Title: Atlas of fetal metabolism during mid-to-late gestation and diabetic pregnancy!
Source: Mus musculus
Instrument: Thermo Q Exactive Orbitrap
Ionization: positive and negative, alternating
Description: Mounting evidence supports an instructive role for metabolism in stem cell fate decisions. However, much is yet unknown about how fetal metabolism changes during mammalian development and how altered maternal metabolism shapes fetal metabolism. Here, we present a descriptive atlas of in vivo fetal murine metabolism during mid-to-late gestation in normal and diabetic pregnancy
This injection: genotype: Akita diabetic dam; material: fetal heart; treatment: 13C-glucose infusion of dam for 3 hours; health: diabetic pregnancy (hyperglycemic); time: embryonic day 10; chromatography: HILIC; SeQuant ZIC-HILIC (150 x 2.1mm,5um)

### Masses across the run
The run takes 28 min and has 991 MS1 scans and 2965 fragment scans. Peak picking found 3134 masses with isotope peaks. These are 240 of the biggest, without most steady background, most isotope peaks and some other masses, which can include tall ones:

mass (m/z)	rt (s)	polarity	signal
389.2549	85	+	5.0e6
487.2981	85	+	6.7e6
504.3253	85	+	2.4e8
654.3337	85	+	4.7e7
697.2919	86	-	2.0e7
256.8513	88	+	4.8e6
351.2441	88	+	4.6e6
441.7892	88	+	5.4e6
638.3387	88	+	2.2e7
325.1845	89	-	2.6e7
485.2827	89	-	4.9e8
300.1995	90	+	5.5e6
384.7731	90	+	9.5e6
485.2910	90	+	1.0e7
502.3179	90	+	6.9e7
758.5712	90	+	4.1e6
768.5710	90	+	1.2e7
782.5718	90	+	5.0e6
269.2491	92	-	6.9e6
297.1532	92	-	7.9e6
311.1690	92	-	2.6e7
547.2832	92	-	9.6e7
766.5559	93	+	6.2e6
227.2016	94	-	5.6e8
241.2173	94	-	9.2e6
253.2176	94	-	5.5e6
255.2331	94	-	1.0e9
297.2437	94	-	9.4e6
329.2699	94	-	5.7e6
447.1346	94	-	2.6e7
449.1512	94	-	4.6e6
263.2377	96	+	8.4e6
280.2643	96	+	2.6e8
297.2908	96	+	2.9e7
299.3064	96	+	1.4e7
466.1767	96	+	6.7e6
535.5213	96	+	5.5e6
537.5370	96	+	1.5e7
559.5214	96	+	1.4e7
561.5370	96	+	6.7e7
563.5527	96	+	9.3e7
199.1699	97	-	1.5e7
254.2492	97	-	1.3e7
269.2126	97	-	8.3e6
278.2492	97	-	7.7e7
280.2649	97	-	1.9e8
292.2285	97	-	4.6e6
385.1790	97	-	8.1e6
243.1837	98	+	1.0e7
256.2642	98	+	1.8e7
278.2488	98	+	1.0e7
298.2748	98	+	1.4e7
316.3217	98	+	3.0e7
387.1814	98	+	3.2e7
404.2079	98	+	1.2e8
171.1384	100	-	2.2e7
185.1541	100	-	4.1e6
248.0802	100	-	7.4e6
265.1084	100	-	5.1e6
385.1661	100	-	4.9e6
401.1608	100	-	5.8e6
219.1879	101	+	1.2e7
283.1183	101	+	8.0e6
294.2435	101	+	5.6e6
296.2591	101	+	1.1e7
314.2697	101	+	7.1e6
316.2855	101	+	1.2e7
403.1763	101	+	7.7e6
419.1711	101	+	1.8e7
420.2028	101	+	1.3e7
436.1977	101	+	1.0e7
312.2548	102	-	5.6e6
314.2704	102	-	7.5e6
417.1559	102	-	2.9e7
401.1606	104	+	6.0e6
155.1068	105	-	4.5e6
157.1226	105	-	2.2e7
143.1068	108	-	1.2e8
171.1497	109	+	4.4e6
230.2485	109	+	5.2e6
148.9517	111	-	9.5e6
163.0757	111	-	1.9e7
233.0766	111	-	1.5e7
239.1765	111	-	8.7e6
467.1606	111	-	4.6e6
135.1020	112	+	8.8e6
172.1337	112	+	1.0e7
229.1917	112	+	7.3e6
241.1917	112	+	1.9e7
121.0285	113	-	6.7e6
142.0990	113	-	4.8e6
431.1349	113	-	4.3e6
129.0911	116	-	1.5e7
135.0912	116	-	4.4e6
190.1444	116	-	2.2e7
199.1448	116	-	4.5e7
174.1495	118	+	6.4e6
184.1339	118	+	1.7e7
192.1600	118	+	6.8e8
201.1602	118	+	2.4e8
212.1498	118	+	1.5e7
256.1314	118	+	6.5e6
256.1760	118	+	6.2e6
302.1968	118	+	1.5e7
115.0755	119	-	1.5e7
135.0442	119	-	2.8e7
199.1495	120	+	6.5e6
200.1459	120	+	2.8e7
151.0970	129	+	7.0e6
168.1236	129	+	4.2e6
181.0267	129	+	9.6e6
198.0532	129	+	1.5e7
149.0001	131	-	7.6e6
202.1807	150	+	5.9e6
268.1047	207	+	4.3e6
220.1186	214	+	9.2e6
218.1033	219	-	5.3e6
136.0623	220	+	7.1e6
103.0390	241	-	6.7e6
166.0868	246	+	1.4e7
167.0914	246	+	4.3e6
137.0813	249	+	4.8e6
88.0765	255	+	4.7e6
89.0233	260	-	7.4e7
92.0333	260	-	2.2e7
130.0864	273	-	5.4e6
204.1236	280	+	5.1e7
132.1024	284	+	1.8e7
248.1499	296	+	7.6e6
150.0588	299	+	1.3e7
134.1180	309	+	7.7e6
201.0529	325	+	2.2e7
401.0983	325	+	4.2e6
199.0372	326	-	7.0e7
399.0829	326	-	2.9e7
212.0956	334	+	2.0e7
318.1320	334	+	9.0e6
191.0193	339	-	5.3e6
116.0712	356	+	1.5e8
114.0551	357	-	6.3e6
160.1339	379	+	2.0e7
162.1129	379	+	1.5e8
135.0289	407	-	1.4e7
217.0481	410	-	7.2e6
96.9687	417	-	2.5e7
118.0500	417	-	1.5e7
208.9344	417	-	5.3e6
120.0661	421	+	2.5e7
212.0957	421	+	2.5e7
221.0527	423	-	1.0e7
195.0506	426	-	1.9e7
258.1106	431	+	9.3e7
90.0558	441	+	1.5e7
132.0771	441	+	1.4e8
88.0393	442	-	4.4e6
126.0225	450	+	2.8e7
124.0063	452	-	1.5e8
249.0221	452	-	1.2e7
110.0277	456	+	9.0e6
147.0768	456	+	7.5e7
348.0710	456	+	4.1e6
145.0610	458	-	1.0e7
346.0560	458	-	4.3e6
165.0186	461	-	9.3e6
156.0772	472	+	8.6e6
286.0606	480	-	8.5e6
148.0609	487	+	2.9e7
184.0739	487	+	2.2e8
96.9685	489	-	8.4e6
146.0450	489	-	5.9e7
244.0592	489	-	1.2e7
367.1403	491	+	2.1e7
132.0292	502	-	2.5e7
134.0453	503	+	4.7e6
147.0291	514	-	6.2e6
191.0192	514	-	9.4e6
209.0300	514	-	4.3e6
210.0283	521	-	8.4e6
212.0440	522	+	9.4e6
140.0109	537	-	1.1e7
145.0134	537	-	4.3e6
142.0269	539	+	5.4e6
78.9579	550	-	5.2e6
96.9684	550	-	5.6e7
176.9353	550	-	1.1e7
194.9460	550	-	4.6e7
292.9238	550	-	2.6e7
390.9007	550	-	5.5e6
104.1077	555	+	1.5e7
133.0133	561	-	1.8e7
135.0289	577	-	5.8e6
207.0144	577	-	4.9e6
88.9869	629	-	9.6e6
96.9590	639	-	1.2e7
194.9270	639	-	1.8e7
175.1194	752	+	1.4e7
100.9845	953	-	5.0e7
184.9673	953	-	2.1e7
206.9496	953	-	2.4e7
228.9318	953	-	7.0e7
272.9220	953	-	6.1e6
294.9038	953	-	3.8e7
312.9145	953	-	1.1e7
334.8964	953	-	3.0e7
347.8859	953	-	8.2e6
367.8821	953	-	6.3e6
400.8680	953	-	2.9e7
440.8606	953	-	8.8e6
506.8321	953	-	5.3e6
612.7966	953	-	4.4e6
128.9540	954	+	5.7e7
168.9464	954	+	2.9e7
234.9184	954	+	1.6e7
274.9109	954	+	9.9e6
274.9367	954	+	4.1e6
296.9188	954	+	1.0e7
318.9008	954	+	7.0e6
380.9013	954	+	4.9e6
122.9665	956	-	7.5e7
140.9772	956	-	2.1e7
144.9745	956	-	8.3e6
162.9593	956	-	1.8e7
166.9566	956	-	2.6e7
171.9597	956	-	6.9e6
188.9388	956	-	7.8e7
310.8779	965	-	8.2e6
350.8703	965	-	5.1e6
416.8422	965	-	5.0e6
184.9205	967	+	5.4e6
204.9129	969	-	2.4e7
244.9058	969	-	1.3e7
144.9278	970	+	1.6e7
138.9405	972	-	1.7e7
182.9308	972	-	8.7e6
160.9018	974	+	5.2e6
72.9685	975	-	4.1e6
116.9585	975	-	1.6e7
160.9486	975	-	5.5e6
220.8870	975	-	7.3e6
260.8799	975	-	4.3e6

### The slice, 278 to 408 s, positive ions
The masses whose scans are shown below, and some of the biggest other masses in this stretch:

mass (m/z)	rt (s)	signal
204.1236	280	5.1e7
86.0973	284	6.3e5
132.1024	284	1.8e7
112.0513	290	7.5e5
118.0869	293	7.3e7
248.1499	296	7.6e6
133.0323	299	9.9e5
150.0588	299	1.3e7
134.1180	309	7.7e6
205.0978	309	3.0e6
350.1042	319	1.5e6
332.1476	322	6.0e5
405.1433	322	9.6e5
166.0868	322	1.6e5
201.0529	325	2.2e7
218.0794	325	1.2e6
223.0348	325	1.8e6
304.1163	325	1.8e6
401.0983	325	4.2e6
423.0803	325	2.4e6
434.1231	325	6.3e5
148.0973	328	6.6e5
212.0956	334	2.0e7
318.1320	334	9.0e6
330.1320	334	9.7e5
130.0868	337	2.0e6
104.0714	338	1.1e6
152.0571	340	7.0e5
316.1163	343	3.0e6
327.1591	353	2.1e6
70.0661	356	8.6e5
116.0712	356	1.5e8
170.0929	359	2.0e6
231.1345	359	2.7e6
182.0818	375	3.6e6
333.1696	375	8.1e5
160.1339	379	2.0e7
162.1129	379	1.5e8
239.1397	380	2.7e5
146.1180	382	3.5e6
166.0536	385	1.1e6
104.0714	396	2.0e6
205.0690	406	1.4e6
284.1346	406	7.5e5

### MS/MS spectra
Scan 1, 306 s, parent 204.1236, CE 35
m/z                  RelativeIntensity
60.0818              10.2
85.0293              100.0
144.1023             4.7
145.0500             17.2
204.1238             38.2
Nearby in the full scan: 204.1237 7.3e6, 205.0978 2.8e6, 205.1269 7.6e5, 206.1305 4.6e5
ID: Ion formula C9H18NO4+; adduct and structure open. Class: Carboxylic acids and derivatives.
Peak formulas, by exact mass:
  60.0818: C3H10N+
  85.0293: C4H5O2+
  144.1023: C7H14NO2+ (C2H4O2 lost)
  145.0500: C6H9O4+ (C3H9N lost)
  204.1238: C9H18NO4+ (precursor)

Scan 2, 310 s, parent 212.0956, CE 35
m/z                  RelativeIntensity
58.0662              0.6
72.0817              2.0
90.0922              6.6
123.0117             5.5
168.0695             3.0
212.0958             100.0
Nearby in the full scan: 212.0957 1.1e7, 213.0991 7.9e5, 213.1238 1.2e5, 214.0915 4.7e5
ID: Ion formula C7H18NO4S+; adduct and structure open. Class: Organic sulfonic acids and derivatives.
Peak formulas, by exact mass:
  58.0662: C3H8N+
  72.0817: C4H10N+
  90.0922: C4H12NO+
  123.0117: C3H7O3S+ (C4H11NO lost)
  168.0695: C5H14NO3S+ (C2H4O lost)
  212.0958: C7H18NO4S+ (precursor)

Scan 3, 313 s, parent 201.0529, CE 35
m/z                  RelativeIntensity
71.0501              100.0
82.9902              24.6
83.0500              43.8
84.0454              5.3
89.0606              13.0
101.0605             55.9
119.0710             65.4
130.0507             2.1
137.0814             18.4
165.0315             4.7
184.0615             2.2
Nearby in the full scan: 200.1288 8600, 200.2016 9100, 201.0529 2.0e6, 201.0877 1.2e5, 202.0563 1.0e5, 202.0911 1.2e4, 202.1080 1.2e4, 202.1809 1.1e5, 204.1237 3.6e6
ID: [M+H]+ of C5H13O6P, probably OCC(CO)(CO)COP(O)O.
Structure candidates for C5H13O6P [M+H]+, most likely first:
  OCC(CO)(CO)COP(O)O: 0.72
  other: 0.28
Peak formulas, by exact mass:
  71.0501: C4H7O+
  82.9902: H4O3P+
  83.0500: C5H7O+
  89.0606: C4H9O2+
  101.0605: C5H9O2+
  119.0710: C5H11O3+ (piece *CC(CO)(CO)CO)
  165.0315: C5H10O4P+ (2 H2O lost)

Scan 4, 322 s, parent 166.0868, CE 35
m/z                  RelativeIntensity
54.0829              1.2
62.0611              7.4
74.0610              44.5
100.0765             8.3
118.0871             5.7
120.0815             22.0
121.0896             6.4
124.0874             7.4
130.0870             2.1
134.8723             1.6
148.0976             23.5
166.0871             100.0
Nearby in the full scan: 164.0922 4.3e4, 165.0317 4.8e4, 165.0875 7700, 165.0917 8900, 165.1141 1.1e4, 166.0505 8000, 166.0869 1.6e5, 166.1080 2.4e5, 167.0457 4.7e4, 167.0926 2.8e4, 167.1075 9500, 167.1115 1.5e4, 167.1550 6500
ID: Ion formula C9H12NO2+; adduct and structure open.
Structure candidates for C9H11NO2 [M+H]+, most likely first:
  2-(4-aminophenyl)propanoic acid, CC(C(=O)O)c1ccc(N)cc1: 0.10
  Phenylalanine, NC(Cc1ccccc1)C(=O)O: 0.05
  other: 0.85
Peak formulas, by exact mass:
  62.0611: C2H8NO+
  74.0610: C3H8NO+ (C6H4O lost)
  100.0765: C5H10NO+ (C4H2O lost)
  120.0815: C8H10N+ (CH2O2 lost)
  121.0896: C8H11N+•
  166.0871: C9H12NO2+ (precursor)

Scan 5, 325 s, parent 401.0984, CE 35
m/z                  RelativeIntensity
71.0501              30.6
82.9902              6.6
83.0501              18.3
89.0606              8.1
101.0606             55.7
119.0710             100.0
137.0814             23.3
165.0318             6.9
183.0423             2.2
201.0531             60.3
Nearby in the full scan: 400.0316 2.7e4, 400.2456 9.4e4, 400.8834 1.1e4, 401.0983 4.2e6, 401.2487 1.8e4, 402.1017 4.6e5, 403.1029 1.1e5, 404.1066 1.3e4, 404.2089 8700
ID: This mass peaks at the same time as that of scan 3, and the two masses fit one molecule, C5H13O6P, as [M+H]+ there and [2M+H]+ here. The ion is then C10H27O12P2+.
Peak formulas, by exact mass:
  71.0501: C4H7O+
  82.9902: H4O3P+
  83.0501: C5H7O+
  89.0606: C4H9O2+
  101.0606: C5H9O2+
  119.0710: C5H11O3+
  137.0814: C5H13O4+
  165.0318: C5H10O4P+
  201.0531: C5H14O6P+

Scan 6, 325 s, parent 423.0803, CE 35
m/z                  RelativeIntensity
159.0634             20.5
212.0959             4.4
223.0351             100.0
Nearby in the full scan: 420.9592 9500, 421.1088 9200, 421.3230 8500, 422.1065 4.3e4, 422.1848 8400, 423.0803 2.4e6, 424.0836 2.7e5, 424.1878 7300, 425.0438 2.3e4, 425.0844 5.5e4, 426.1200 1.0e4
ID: This mass peaks at the same time as that of scan 3, and together they fit one molecule, C5H13O6P, as [M+H]+ there and [2M+Na]+ here. That would make the ion C10H26NaO12P2+.
Peak formulas, by exact mass:
  159.0634: C5H12NaO4+
  223.0351: C5H13NaO6P+

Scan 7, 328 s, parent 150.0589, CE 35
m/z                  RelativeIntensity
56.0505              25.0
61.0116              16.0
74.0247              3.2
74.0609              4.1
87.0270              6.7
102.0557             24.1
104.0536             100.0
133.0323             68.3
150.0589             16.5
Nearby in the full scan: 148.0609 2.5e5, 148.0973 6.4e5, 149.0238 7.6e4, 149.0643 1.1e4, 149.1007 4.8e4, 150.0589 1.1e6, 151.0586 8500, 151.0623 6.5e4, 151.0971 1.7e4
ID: [M+H]+, C5H11NO2S, CSCCC(N)C(=O)O, Methionine [level 2]. Compound class: Carboxylic acids and derivatives.
Peak formulas, by exact mass:
  56.0505: C3H6N+ (C2H6O2S lost)
  61.0116: C2H5S+ (C3H7NO2 lost)
  74.0247: C2H4NO2+ (C3H8S lost)
  74.0609: C3H8NO+ (C2H4OS lost)
  87.0270: C4H7S+ (CH5NO2 lost)
  102.0557: C4H8NO2+ (CH4S lost)
  104.0536: C4H10NS+ (CH2O2 lost)
  133.0323: C5H9O2S+ (NH3 lost)
  150.0589: C5H12NO2S+ (precursor)

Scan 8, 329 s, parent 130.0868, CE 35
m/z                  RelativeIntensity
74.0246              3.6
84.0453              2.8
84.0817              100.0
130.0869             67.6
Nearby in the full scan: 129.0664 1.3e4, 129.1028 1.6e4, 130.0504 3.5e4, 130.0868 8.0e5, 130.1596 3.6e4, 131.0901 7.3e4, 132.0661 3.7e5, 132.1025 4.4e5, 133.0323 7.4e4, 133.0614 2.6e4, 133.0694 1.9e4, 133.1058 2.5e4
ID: C6H12NO2+; most likely C6H11NO2 as [M+H]+. No structure assigned. Class: Carboxylic acids and derivatives.
Structure candidates for C6H11NO2 [M+H]+, most likely first:
  Pipecolic acid, O=C(O)C1CCCCN1: 0.31
  other: 0.69
Peak formulas, by exact mass:
  84.0817: C5H10N+ (CH2O2 lost)
  130.0869: C6H12NO2+ (precursor)

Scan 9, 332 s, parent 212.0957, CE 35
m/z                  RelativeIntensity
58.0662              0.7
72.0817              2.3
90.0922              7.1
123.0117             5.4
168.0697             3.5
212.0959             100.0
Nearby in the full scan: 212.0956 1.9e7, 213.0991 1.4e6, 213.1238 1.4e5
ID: Ion formula C7H18NO4S+; adduct and structure open. Class: Organic sulfonic acids and derivatives.
Peak formulas, by exact mass:
  58.0662: C3H8N+
  72.0817: C4H10N+
  90.0922: C4H12NO+
  123.0117: C3H7O3S+ (C4H11NO lost)
  168.0697: C5H14NO3S+ (C2H4O lost)
  212.0959: C7H18NO4S+ (precursor)

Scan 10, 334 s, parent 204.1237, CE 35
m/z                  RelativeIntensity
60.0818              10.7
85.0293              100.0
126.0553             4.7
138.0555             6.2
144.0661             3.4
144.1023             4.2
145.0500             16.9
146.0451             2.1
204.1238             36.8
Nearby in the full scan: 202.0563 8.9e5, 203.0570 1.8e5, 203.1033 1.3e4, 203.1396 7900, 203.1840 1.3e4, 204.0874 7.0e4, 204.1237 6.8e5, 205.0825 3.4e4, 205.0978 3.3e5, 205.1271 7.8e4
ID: Ion formula C9H18NO4+; adduct and structure open. Class: Carboxylic acids and derivatives.
Peak formulas, by exact mass:
  60.0818: C3H10N+
  85.0293: C4H5O2+
  126.0553: C6H8NO2+
  138.0555: C7H8NO2+
  144.1023: C7H14NO2+ (C2H4O2 lost)
  145.0500: C6H9O4+ (C3H9N lost)
  204.1238: C9H18NO4+ (precursor)

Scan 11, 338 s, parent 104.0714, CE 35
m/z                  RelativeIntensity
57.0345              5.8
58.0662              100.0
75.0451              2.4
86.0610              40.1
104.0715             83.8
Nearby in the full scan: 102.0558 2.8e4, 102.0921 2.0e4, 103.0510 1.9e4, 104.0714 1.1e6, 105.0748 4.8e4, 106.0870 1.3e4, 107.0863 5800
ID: Ion formula C4H10NO2+; adduct and structure open.
Peak formulas, by exact mass:
  57.0345: C3H5O+ (CH5NO lost)
  58.0662: C3H8N+ (CH2O2 lost)
  86.0610: C4H8NO+ (H2O lost)
  104.0715: C4H10NO2+ (precursor)

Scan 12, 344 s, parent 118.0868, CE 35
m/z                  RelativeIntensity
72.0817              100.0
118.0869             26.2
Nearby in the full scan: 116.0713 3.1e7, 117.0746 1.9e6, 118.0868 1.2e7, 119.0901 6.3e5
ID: Ion formula C5H12NO2+; adduct and structure open. Class: Carboxylic acids and derivatives.
Peak formulas, by exact mass:
  72.0817: C4H10N+ (CH2O2 lost)
  118.0869: C5H12NO2+ (precursor)

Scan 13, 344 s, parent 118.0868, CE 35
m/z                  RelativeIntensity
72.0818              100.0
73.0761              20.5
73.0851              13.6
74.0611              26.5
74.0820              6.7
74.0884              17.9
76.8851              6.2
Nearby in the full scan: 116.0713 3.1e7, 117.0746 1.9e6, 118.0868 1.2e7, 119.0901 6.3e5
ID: Ion formula C5H12NO2+; adduct and structure open. Class: Carboxylic acids and derivatives.
Peak formulas, by exact mass:
  72.0818: C4H10N+ (CH2O2 lost)
  74.0611: C3H8NO+ (C2H4O lost)

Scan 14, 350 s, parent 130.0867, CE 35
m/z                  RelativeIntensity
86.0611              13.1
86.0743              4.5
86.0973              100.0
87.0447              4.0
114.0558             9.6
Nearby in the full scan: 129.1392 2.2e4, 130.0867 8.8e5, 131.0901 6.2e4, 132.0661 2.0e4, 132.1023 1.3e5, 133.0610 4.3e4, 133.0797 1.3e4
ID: Ion formula C6H12NO2+; adduct and structure open.
Peak formulas, by exact mass:
  86.0611: C4H8NO+ (C2H4O lost)
  86.0973: C5H12N+ (CO2 lost)
  114.0558: C5H8NO2+ (CH4 lost)

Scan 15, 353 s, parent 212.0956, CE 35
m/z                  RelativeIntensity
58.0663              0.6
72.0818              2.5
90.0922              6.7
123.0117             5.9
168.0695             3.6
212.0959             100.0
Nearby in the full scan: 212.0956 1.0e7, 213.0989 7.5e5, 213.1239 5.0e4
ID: Ion formula C7H18NO4S+; adduct and structure open. Class: Organic sulfonic acids and derivatives.
Peak formulas, by exact mass:
  58.0663: C3H8N+
  72.0818: C4H10N+
  90.0922: C4H12NO+
  123.0117: C3H7O3S+ (C4H11NO lost)
  168.0695: C5H14NO3S+ (C2H4O lost)
  212.0959: C7H18NO4S+ (precursor)

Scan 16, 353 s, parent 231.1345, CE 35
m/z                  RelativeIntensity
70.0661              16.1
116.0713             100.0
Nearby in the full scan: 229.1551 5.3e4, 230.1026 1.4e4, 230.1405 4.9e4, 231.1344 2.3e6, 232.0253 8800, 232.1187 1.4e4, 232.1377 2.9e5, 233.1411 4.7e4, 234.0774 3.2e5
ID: Ion formula C10H19N2O4+; adduct and structure open. Class: Carboxylic acids and derivatives.
Peak formulas, by exact mass:
  70.0661: C4H8N+
  116.0713: C5H10NO2+

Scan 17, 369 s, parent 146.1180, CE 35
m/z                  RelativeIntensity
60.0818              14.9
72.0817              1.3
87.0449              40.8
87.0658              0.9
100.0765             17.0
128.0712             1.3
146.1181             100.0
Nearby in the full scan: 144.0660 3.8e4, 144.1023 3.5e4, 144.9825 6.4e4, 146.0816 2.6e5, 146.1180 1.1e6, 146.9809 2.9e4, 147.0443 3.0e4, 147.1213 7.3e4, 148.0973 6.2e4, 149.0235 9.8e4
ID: Ion formula C7H16NO2+; adduct and structure open.
Peak formulas, by exact mass:
  60.0818: C3H10N+ (C4H6O2 lost)
  87.0449: C4H7O2+ (C3H9N lost)
  100.0765: C5H10NO+ (C2H6O lost)
  146.1181: C7H16NO2+ (precursor)

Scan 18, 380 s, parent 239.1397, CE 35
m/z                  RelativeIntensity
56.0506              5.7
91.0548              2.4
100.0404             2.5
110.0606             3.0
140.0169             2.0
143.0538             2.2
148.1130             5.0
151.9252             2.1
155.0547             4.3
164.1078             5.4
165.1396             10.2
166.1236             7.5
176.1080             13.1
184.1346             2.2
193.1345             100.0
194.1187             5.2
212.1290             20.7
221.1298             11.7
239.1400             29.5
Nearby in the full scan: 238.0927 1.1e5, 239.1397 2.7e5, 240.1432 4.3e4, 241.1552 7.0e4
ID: Ion formula C12H19N2O3+; adduct and structure open. Class: Carboxylic acids and derivatives.
Structure candidates for C12H18N2O3 [M+H]+, most likely first:
  O=C(O)C1C2CNCC(C2)C2CCCC(=O)N21: 0.04
  2-amino-6-(2-formyl-5-methylpyrrol-1-yl)hexanoic acid, Cc1ccc(C=O)n1CCCCC(N)C(=O)O (in silico): 0.04
  O=C(O)C1CC2(CN1)CC1(CCCC1)NC2=O: 0.03
  other: 0.89
Peak formulas, by exact mass:
  56.0506: C3H6N+
  148.1130: C10H14N+ (C2H5NO3 lost)
  164.1078: C10H14NO+ (C2H5NO2 lost)
  165.1396: C10H17N2+ (C2H2O3 lost)
  166.1236: C10H16NO+ (C2H3NO2 lost)
  176.1080: C11H14NO+ (CH5NO2 lost)
  193.1345: C11H17N2O+ (CH2O2 lost)
  194.1187: C11H16NO2+ (CH3NO lost)
  212.1290: C11H18NO3+ (HCN lost)
  221.1298: C12H17N2O2+ (H2O lost)
  239.1400: C12H19N2O3+ (precursor)

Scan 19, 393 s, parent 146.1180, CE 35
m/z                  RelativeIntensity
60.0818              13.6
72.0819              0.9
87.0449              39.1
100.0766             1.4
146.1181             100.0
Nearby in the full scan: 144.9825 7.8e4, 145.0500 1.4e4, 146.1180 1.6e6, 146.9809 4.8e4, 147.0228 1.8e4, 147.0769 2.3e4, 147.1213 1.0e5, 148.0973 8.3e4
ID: Ion formula C7H16NO2+; adduct and structure open.
Peak formulas, by exact mass:
  60.0818: C3H10N+ (C4H6O2 lost)
  87.0449: C4H7O2+ (C3H9N lost)
  146.1181: C7H16NO2+ (precursor)

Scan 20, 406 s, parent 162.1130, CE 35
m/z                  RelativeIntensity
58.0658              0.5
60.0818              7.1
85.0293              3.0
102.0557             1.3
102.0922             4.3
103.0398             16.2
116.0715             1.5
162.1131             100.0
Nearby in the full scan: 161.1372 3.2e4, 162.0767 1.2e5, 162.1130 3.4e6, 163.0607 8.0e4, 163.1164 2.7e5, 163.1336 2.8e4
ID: Ion formula C7H16NO3+; adduct and structure open.
Peak formulas, by exact mass:
  60.0818: C3H10N+
  85.0293: C4H5O2+
  102.0557: C4H8NO2+ (C3H8O lost)
  102.0922: C5H12NO+ (C2H4O2 lost)
  103.0398: C4H7O3+ (C3H9N lost)
  116.0715: C5H10NO2+ (C2H6O lost)
  162.1131: C7H16NO3+ (precursor)

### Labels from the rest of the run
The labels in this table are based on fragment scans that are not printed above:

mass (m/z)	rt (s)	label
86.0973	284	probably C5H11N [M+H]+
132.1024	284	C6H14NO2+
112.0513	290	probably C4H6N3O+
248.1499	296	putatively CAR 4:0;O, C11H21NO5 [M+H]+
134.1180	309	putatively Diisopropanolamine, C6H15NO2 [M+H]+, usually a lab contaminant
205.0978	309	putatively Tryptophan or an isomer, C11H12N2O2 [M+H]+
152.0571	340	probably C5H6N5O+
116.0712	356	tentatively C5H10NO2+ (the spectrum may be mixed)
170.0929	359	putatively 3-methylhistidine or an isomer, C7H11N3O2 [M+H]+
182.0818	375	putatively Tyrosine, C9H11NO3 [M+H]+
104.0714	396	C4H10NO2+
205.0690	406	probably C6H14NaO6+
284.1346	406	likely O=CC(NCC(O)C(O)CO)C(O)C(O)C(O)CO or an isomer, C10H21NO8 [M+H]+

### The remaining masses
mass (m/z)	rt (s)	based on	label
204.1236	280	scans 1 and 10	C9H18NO4+
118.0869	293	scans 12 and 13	C5H12NO2+
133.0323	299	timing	probably [M+H-NH3]+ of the molecule that gives 150.0588 (putatively Methionine)
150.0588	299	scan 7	putatively Methionine, C5H11NO2S [M+H]+
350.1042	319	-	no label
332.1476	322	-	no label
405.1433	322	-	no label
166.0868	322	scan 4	C9H12NO2+
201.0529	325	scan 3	likely OCC(CO)(CO)COP(O)O, C5H13O6P [M+H]+, usually a lab contaminant
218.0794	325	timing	probably [M+NH4]+ of the molecule that gives 201.0529 (likely OCC(CO)(CO)COP(O)O), usually a lab contaminant
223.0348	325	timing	probably [M+Na]+ of the molecule that gives 201.0529 (likely OCC(CO)(CO)COP(O)O), usually a lab contaminant
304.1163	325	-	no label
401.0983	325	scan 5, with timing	probably [2M+H]+ of the molecule that gives 201.0529 (likely OCC(CO)(CO)COP(O)O), usually a lab contaminant
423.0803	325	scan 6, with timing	probably [2M+Na]+ of the molecule that gives 201.0529 (likely OCC(CO)(CO)COP(O)O), usually a lab contaminant
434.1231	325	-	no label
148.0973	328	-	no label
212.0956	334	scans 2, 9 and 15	C7H18NO4S+
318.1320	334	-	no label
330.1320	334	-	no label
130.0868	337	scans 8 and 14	probably C6H11NO2 [M+H]+
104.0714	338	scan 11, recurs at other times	C4H10NO2+ (perhaps background, or a peak's tail)
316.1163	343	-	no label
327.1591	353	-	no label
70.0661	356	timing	probably an in-source fragment of the molecule that gives 231.1345 (C10H19N2O4+)
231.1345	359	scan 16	C10H19N2O4+
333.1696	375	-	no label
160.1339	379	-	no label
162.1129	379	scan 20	C7H16NO3+
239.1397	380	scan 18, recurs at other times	C12H19N2O3+ (perhaps background, or a peak's tail)
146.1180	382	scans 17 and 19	C7H16NO2+
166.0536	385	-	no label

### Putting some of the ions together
- At 299 s, 2 masses probably come from one molecule, putatively Methionine (C5H11NO2S): 150.0588 [M+H]+ and 133.0323 [M+H-NH3]+.
- At 325 s, 5 masses probably come from one molecule, likely OCC(CO)(CO)COP(O)O (C5H13O6P), usually a lab contaminant: 201.0529 [M+H]+, 223.0348 [M+Na]+, 218.0794 [M+NH4]+, 401.0983 [2M+H]+ and 423.0803 [2M+Na]+.